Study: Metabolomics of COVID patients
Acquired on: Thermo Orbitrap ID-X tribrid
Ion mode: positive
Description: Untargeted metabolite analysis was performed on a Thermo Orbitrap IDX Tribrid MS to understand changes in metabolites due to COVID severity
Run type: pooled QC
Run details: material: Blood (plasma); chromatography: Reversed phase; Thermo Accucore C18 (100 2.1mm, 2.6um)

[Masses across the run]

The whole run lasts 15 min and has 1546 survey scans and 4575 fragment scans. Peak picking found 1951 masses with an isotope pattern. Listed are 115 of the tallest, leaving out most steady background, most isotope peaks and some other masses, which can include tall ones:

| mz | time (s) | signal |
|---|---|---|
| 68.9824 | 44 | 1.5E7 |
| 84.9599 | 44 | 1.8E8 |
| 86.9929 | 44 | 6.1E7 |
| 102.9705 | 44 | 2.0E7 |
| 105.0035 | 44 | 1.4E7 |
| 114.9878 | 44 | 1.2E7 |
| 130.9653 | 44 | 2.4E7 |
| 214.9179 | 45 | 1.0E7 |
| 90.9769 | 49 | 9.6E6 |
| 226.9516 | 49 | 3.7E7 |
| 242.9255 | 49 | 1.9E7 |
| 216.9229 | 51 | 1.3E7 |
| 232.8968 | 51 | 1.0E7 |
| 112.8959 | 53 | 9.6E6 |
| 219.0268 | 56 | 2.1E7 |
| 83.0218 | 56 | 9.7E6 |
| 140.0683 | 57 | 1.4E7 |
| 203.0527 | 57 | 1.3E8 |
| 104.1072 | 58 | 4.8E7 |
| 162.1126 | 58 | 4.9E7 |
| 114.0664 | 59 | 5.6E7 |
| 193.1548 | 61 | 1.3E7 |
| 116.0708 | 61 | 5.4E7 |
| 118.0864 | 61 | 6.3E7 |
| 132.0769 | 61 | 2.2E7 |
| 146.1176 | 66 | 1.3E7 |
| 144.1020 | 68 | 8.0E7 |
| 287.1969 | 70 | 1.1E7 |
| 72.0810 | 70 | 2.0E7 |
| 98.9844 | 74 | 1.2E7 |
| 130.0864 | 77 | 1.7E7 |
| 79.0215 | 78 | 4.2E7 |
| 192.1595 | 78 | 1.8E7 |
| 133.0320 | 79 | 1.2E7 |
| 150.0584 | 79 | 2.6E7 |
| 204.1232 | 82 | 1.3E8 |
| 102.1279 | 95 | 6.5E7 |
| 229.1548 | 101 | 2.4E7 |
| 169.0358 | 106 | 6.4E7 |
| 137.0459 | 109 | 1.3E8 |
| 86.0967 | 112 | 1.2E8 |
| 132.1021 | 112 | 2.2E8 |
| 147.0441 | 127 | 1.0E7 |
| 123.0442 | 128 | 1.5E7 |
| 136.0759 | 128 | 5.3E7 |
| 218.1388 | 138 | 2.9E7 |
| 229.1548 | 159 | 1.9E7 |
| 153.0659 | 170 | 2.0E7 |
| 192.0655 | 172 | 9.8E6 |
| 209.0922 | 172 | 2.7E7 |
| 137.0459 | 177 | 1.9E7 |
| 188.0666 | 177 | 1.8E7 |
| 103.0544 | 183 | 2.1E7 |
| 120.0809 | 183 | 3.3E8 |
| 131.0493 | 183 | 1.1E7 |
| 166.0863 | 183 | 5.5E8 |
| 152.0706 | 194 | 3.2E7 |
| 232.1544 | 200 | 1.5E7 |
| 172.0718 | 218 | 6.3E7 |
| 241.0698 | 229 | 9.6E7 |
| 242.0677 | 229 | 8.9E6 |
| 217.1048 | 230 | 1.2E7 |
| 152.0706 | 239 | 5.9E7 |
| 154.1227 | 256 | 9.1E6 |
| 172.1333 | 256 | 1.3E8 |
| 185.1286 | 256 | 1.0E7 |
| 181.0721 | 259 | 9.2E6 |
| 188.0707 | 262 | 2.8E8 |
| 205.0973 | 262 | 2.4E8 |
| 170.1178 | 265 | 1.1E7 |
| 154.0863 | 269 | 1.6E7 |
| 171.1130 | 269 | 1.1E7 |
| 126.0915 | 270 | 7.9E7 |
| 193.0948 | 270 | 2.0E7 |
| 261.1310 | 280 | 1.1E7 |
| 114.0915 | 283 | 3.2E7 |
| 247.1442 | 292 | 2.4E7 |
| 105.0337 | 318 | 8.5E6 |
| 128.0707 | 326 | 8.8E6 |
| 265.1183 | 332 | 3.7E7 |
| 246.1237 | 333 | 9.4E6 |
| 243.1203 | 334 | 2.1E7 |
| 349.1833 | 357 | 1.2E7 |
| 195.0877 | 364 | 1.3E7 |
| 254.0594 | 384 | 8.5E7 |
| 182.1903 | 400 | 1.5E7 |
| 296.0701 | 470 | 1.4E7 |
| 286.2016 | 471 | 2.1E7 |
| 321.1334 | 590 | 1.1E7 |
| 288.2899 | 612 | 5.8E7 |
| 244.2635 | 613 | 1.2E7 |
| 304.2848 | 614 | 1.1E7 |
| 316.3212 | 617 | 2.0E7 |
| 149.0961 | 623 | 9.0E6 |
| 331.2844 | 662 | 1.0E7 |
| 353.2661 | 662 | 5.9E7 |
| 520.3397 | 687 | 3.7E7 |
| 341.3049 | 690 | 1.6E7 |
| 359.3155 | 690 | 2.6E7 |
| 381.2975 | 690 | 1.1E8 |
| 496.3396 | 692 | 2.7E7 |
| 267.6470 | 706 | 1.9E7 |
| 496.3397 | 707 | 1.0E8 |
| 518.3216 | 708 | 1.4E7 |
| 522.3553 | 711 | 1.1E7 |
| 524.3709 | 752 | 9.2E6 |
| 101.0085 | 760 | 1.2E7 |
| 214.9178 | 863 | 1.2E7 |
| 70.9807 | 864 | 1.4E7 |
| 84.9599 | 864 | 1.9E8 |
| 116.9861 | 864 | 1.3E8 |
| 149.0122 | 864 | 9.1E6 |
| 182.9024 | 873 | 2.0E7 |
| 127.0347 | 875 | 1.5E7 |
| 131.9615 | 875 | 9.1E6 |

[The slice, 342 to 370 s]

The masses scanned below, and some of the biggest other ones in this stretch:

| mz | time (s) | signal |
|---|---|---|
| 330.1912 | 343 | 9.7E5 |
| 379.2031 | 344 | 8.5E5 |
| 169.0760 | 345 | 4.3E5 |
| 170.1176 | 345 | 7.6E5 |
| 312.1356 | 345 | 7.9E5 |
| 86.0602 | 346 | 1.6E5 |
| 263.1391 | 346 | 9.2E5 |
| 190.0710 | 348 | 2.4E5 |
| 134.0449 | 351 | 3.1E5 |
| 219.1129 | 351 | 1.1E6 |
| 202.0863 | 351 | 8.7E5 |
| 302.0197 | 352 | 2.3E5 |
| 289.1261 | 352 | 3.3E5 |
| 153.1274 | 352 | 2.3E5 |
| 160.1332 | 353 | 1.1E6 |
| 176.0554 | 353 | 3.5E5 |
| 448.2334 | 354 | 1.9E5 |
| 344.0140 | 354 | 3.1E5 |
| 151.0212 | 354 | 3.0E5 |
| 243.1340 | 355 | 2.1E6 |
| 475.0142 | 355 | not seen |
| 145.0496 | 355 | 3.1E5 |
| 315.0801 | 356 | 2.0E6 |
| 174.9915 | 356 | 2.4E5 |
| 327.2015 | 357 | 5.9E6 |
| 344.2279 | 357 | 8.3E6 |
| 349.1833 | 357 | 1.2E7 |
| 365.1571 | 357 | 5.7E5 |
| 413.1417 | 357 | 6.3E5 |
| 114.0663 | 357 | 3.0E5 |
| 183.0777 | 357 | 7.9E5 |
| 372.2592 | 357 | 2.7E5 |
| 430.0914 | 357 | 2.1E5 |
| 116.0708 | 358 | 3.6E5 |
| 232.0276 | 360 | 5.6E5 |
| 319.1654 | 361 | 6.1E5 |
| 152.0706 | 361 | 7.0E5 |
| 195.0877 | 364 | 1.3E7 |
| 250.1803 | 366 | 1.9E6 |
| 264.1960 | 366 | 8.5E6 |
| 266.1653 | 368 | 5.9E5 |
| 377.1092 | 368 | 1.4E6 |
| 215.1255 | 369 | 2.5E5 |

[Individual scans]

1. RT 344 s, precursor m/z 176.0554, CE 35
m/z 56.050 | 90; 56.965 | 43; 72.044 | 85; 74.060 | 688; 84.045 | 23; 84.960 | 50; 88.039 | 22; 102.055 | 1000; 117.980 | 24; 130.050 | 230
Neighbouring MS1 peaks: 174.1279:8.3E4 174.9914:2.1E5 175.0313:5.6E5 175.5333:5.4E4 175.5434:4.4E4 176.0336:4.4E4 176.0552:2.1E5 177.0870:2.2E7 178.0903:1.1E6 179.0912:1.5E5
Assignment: Ion formula C6H10NO5+; adduct and structure open.
Peak formulas, by exact mass: 130.050 = C5H8NO3+ (loss of CH2O2); 102.055 = C4H8NO2+ (loss of C2H2O3); 74.060 = C3H8NO+ (loss of C3H2O4); 72.044 = C3H6NO+ (loss of C3H4O4); 56.050 = C3H6N+ (loss of C3H4O5)

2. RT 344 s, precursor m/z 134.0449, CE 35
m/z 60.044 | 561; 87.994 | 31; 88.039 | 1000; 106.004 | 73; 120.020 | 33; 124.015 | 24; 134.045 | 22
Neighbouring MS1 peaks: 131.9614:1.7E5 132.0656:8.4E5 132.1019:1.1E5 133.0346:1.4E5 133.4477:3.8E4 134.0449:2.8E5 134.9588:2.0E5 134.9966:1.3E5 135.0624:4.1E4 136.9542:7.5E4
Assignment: [M+H]+ of C4H7NO4, probably Iminodiacetic acid, O=C(O)CNCC(=O)O. Class: Carboxylic acids and derivatives.
Structure candidates for C4H7NO4 [M+H]+, most likely first: Iminodiacetic acid, O=C(O)CNCC(=O)O (79%); none of these (21%)
Peak formulas, by exact mass: 134.045 = C4H8NO4+ precursor; 88.039 = C3H6NO2+ (loss of CH2O2); 60.044 = C2H6NO+ (loss of C2H2O3)

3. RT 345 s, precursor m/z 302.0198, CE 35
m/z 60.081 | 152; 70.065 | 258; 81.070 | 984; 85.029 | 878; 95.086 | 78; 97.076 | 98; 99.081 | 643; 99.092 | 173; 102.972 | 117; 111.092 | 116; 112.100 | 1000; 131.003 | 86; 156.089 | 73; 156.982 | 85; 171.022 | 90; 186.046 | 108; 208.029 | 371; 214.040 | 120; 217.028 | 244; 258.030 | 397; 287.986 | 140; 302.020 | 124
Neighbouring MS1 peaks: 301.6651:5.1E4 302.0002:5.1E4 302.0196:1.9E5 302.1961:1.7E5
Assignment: Precursor loses CO2 to 258.030. Low-mass fragments fit 99.092 C5H11N2+, 99.081 C6H11O+, 97.076 C5H9N2+, 95.086 C7H11+, 85.029 C4H5O2+, 81.070 C6H9+, 70.065 C4H8N+, 60.081 C3H10N+. Possible markers: 85.029 (the acylcarnitine marker), 70.065 (proline immonium). The spectrum may be mixed.

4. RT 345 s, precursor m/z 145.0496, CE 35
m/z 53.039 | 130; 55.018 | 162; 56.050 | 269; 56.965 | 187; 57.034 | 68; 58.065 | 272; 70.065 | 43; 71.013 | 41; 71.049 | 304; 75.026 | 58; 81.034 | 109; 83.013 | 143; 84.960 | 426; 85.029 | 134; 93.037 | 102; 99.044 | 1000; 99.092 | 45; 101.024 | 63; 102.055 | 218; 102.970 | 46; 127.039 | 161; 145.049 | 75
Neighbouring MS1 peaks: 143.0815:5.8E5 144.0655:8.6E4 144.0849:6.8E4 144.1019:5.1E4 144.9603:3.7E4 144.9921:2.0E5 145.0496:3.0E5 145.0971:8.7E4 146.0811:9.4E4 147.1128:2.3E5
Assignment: Ion formula C6H9O4+; adduct and structure open.
Peak formulas, by exact mass: 145.049 = C6H9O4+ precursor; 127.039 = C6H7O3+ (loss of H2O); 101.024 = C4H5O3+ (loss of C2H4O); 99.044 = C5H7O2+ (loss of CH2O2); 85.029 = C4H5O2+ (loss of C2H4O2); 83.013 = C4H3O2+ (loss of C2H6O2); 81.034 = C5H5O+ (loss of CH2O2 + H2O); 71.049 = C4H7O+ (loss of C2H2O3); 71.013 = C3H3O2+ (loss of C3H6O2); 57.034 = C3H5O+ (loss of C3H4O3); 55.018 = C3H3O+ (loss of C3H6O3); 53.039 = C4H5+ (loss of C2H4O4)

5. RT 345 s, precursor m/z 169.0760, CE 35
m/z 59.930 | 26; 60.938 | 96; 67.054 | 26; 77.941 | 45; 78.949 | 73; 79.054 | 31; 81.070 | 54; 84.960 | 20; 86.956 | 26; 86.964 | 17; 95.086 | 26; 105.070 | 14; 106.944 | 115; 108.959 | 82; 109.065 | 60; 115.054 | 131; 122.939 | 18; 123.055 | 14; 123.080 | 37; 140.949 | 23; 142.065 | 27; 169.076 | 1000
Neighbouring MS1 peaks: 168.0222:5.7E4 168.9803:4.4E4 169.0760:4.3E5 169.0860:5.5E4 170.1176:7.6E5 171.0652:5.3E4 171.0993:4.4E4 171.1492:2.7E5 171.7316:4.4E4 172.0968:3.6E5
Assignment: Precursor loses HCN to 142.065. Low-mass fragments fit 142.065 C10H8N+, 115.054 C9H7+, 95.086 C7H11+, 81.070 C6H9+.

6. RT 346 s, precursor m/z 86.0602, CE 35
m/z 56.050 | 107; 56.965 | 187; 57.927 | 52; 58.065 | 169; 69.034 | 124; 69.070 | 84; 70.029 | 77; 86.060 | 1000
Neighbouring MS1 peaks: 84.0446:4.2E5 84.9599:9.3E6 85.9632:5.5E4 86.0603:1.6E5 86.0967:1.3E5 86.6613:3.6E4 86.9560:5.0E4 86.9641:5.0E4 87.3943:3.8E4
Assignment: Likely formula C4H7NO ([M+H]+, ion C4H8NO+). The spectrum may be mixed.
Peak formulas, by exact mass: 86.060 = C4H8NO+ precursor; 70.029 = C3H4NO+ (loss of CH4); 69.034 = C4H5O+ (loss of NH3); 58.065 = C3H8N+ (loss of CO); 56.050 = C3H6N+ (loss of CH2O)

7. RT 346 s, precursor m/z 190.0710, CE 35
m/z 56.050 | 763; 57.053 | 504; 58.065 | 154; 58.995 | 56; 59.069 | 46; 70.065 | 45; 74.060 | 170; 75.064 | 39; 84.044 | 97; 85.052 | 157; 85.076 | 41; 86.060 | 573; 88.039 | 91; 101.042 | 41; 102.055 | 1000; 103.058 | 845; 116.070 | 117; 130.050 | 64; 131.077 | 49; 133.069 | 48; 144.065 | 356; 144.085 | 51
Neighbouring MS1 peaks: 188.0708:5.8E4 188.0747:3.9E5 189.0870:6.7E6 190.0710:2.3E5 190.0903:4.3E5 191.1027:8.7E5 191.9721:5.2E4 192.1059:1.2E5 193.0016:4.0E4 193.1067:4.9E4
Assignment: Ion formula C7H12NO5+; adduct and structure open.
Peak formulas, by exact mass: 144.065 = C6H10NO3+ (loss of CH2O2); 130.050 = C5H8NO3+ (loss of C2H4O2); 116.070 = C5H10NO2+ (loss of C2H2O3); 102.055 = C4H8NO2+ (loss of C3H4O3); 88.039 = C3H6NO2+ (loss of C4H6O3); 86.060 = C4H8NO+ (loss of C3H4O4); 84.044 = C4H6NO+ (loss of C3H6O4); 74.060 = C3H8NO+ (loss of C4H4O4); 70.065 = C4H8N+ (loss of C3H4O5); 58.065 = C3H8N+ (loss of C4H4O5); 56.050 = C3H6N+ (loss of C4H6O5)

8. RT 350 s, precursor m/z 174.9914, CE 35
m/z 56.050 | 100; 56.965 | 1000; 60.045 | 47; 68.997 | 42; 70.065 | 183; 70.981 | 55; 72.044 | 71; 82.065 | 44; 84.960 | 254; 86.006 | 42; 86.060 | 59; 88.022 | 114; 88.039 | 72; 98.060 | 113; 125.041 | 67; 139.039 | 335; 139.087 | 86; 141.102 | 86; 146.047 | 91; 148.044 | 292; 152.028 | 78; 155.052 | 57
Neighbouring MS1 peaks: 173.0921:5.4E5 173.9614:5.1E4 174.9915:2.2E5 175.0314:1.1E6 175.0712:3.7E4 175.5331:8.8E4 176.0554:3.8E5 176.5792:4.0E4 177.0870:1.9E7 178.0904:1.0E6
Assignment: Likely calcium adduct ion: CaC4H7O5+. The spectrum may be mixed.

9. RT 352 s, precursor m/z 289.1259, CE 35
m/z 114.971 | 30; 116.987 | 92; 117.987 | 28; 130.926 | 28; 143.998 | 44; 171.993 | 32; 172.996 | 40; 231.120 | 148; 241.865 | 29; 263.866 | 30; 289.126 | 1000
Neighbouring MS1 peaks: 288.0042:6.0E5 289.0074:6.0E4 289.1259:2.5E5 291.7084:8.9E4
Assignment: Ion formula probably C11H22NaO7+. This ion alone may not settle the call.

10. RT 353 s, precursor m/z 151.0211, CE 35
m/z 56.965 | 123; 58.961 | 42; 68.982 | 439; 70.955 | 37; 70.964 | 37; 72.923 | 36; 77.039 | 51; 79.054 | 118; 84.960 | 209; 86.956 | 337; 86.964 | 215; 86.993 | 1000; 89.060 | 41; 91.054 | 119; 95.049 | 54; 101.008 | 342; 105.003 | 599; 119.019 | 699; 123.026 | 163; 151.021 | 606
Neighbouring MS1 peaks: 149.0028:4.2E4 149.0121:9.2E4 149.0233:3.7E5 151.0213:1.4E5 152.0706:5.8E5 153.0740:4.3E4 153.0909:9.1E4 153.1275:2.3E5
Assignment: Precursor loses CO to 123.026. Low-mass fragments fit 91.054 C7H7+, 79.054 C6H7+, 77.039 C6H5+.

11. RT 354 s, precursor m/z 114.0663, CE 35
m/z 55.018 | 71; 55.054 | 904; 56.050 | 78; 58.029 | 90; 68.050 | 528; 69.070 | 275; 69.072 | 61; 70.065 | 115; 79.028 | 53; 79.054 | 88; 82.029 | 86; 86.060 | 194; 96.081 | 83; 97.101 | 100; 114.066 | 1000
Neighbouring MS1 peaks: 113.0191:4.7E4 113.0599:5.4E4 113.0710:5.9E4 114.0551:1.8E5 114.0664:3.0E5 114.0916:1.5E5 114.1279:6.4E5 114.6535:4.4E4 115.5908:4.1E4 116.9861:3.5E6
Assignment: Ion formula C4H8N3O+; adduct and structure open. The spectrum may be mixed.

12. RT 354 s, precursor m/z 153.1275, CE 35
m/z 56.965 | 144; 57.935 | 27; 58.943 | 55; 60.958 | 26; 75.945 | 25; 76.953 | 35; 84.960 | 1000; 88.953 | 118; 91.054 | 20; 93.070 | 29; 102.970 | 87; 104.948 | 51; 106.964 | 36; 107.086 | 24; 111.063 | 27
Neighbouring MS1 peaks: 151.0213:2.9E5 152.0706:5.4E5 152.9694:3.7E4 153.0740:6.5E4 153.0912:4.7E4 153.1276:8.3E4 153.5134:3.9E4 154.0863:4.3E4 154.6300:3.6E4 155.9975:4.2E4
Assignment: Likely formula C10H16O ([M+H]+, ion C10H17O+). Much of the strong signal is not assigned to this ion. The spectrum may be mixed.

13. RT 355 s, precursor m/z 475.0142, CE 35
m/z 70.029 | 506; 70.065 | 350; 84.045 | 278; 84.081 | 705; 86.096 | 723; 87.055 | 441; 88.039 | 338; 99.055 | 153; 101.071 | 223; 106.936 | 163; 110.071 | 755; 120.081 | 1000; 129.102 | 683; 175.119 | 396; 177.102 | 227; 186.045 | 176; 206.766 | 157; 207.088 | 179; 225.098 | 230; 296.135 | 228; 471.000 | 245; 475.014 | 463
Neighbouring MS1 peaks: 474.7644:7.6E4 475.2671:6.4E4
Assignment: Low-mass fragments fit 129.102 C6H13N2O+, 120.081 C8H10N+, 110.071 C5H8N3+, 101.071 C4H9N2O+, 99.055 C4H7N2O+, 88.039 C3H6NO2+, 87.055 C3H7N2O+, 86.096 C5H12N+, 84.081 C5H10N+, 84.045 C4H6NO+, 70.065 C4H8N+, 70.029 C3H4NO+. Possible markers: 120.081 (phenylalanine immonium), 110.071 (histidine immonium), 86.096 (leucine or isoleucine immonium).

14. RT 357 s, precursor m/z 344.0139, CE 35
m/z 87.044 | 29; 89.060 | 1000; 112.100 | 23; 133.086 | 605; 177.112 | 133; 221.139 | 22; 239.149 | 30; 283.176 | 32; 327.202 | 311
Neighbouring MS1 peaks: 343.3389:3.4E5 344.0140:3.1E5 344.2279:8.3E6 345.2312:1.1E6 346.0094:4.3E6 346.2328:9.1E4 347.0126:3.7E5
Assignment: Low-mass fragments fit 133.086 C6H13O3+, 89.060 C4H9O2+. Possible markers: 133.086 (polyethylene glycol unit), 89.060 (polyethylene glycol unit). The spectrum may be mixed.

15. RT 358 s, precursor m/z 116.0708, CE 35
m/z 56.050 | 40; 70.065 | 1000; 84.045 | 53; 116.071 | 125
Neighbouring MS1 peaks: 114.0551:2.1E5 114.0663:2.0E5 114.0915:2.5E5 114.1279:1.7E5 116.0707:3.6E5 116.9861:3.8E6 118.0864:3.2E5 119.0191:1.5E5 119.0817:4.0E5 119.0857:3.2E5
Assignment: Likely formula C5H9NO2 ([M+H]+, ion C5H10NO2+). Class: Carboxylic acids and derivatives.
Structure candidates for C5H9NO2 [M+H]+, most likely first: Proline, O=C(O)C1CCCN1 (36%); none of these (64%)
Peak formulas, by exact mass: 116.071 = C5H10NO2+ precursor; 84.045 = C4H6NO+ (loss of CH4O); 70.065 = C4H8N+ (loss of CH2O2); 56.050 = C3H6N+ (loss of C2H4O2)

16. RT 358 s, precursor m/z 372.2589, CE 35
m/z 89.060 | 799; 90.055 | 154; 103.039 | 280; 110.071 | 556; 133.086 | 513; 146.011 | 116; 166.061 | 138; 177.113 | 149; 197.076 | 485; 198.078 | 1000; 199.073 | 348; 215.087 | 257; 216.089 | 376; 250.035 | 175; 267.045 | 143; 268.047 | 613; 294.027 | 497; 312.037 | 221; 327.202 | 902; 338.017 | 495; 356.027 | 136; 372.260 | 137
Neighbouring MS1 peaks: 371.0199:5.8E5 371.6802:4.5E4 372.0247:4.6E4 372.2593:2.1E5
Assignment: Precursor loses C2H7N to 327.202. Low-mass fragments fit 133.086 C6H13O3+, 110.071 C5H8N3+, 103.039 C4H7O3+, 90.055 C3H8NO2+, 89.060 C4H9O2+. Possible markers: 133.086 (polyethylene glycol unit), 110.071 (histidine immonium), 89.060 (polyethylene glycol unit).

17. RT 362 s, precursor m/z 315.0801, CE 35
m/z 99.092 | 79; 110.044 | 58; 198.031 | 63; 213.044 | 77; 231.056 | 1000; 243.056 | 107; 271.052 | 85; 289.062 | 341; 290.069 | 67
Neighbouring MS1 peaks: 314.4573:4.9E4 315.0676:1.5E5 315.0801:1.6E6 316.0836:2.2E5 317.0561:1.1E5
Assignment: Ion formula C10H16N2NaO8+; adduct and structure open. This scan alone may not settle the call. Much of the strong signal is not assigned to this ion.

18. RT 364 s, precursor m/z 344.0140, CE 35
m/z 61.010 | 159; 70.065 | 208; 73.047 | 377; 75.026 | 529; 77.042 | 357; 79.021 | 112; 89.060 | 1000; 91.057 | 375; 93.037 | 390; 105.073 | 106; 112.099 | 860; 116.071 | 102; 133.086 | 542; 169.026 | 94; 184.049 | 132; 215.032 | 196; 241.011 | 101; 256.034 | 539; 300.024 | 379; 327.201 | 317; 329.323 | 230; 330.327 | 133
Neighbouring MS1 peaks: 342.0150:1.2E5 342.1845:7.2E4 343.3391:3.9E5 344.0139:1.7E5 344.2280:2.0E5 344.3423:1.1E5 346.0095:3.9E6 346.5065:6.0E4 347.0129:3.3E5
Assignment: Precursor loses CO2 to 300.024. Low-mass fragments fit 133.086 C6H13O3+, 116.071 C5H10NO2+, 89.060 C4H9O2+, 70.065 C4H8N+. Possible markers: 133.086 (polyethylene glycol unit), 89.060 (polyethylene glycol unit), 70.065 (proline immonium). The spectrum may be mixed.

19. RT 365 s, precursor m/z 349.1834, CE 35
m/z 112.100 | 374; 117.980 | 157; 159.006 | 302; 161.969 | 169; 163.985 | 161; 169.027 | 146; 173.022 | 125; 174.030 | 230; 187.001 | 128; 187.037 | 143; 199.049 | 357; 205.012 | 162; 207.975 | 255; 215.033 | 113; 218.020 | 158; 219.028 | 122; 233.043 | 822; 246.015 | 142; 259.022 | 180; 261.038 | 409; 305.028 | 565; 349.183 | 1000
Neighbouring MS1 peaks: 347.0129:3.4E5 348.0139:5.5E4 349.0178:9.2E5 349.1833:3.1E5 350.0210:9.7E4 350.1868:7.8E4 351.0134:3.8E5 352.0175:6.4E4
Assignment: Ion formula C14H30NaO8+; adduct and structure open. This ion alone may not settle the call. Much of the strong signal is not assigned to this ion. The spectrum may be mixed.

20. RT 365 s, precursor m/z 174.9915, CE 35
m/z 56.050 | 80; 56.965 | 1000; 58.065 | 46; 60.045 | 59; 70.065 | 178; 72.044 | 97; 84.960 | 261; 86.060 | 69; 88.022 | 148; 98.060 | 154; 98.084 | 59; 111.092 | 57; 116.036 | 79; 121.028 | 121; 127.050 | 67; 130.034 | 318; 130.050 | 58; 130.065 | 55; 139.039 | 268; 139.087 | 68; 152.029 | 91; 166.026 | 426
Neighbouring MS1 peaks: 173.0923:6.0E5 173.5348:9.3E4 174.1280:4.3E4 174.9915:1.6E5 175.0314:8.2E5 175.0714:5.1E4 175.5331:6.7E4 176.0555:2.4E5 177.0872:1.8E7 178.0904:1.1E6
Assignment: Not annotated. The spectrum may be mixed.

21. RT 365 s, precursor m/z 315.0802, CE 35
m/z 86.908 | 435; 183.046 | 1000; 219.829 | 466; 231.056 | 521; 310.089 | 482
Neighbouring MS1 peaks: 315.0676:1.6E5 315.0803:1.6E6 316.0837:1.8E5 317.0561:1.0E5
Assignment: Ion formula C10H16N2NaO8+; adduct and structure open. This ion alone may not settle the call. Much of the strong signal is not assigned to this ion.

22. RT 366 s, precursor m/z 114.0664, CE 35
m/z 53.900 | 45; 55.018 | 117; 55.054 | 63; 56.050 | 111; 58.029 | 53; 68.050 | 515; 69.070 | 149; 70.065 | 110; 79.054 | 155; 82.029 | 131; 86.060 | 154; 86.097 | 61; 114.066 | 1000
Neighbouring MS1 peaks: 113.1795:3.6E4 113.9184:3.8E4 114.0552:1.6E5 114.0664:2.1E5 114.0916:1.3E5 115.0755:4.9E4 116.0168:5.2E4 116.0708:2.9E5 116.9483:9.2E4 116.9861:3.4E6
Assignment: Likely formula C4H7N3O ([M+H]+, ion C4H8N3O+). The spectrum may be mixed.

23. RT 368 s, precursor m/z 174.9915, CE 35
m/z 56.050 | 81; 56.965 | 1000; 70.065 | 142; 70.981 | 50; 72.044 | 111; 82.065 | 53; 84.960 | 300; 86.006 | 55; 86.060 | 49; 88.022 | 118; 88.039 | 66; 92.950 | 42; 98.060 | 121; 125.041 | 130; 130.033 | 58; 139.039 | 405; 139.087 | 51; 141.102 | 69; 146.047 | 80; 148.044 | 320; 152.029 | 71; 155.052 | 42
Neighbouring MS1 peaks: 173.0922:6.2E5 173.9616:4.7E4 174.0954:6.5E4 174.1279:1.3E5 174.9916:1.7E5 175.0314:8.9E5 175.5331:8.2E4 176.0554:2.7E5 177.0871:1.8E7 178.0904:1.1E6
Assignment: Likely calcium adduct ion: CaC4H7O5+. The spectrum may be mixed.

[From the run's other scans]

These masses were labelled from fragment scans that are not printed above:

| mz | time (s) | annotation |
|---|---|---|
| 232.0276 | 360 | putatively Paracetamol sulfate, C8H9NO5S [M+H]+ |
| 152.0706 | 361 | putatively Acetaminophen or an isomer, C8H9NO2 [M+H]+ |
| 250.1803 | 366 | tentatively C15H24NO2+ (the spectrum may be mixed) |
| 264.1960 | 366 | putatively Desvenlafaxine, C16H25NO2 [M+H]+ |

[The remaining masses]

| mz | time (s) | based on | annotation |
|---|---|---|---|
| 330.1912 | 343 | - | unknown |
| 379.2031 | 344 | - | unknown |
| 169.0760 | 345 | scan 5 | unknown |
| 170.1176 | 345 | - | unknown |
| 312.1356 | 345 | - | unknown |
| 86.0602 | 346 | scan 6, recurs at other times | probably C4H7NO [M+H]+ (the spectrum may be mixed) (perhaps background, or a peak's tail) |
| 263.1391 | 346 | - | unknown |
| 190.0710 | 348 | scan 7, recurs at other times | C7H12NO5+ (perhaps background, or a peak's tail) |
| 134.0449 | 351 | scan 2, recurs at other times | likely Iminodiacetic acid, C4H7NO4 [M+H]+ (perhaps background, or a peak's tail) |
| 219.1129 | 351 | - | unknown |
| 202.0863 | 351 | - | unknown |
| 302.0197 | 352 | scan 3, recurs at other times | unknown (perhaps background, or a peak's tail) |
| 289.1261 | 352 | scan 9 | tentatively C11H22NaO7+ |
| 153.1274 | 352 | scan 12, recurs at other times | probably C10H16O [M+H]+ (the spectrum may be mixed) (perhaps background, or a peak's tail) |
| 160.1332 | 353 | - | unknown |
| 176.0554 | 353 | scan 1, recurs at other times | C6H10NO5+ (perhaps background, or a peak's tail) |
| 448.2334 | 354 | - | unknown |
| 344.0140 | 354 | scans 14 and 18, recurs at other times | unknown (perhaps background, or a peak's tail) |
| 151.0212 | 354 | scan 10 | unknown |
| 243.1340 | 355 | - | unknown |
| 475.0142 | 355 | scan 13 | unknown |
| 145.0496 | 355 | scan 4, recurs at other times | C6H9O4+ (perhaps background, or a peak's tail) |
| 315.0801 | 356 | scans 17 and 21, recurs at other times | probably C10H16N2NaO8+ (the spectrum may be mixed) (perhaps background, or a peak's tail) |
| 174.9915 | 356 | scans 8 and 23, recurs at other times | probably a calcium adduct ion (perhaps background, or a peak's tail) |
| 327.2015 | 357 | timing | probably [M+H]+ of the molecule that gives 349.1833 (C14H30O8) |
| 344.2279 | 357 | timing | probably [M+NH4]+ of the molecule that gives 349.1833 (C14H30O8) |
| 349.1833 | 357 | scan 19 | probably C14H30NaO8+ (the spectrum may be mixed), which with 327.2015, 344.2279 and 365.1571 fits [M+Na]+ of C14H30O8 |
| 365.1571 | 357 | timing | probably [M+K]+ of the molecule that gives 349.1833 (C14H30O8) |
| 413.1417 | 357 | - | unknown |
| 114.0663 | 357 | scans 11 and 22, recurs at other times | probably C4H7N3O [M+H]+ (the spectrum may be mixed) (perhaps background, or a peak's tail) |
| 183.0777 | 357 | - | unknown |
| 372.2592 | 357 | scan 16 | unknown |
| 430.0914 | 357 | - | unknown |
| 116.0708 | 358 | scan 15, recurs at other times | probably C5H9NO2 [M+H]+ (perhaps background, or a peak's tail) |
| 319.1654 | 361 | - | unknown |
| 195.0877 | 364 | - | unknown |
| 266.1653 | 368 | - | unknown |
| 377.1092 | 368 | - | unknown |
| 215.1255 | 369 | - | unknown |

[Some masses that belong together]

- At 357 s, 4 masses probably come from one molecule, C14H30O8: 349.1833 [M+Na]+, 327.2015 [M+H]+, 344.2279 [M+NH4]+ and 365.1571 [M+K]+.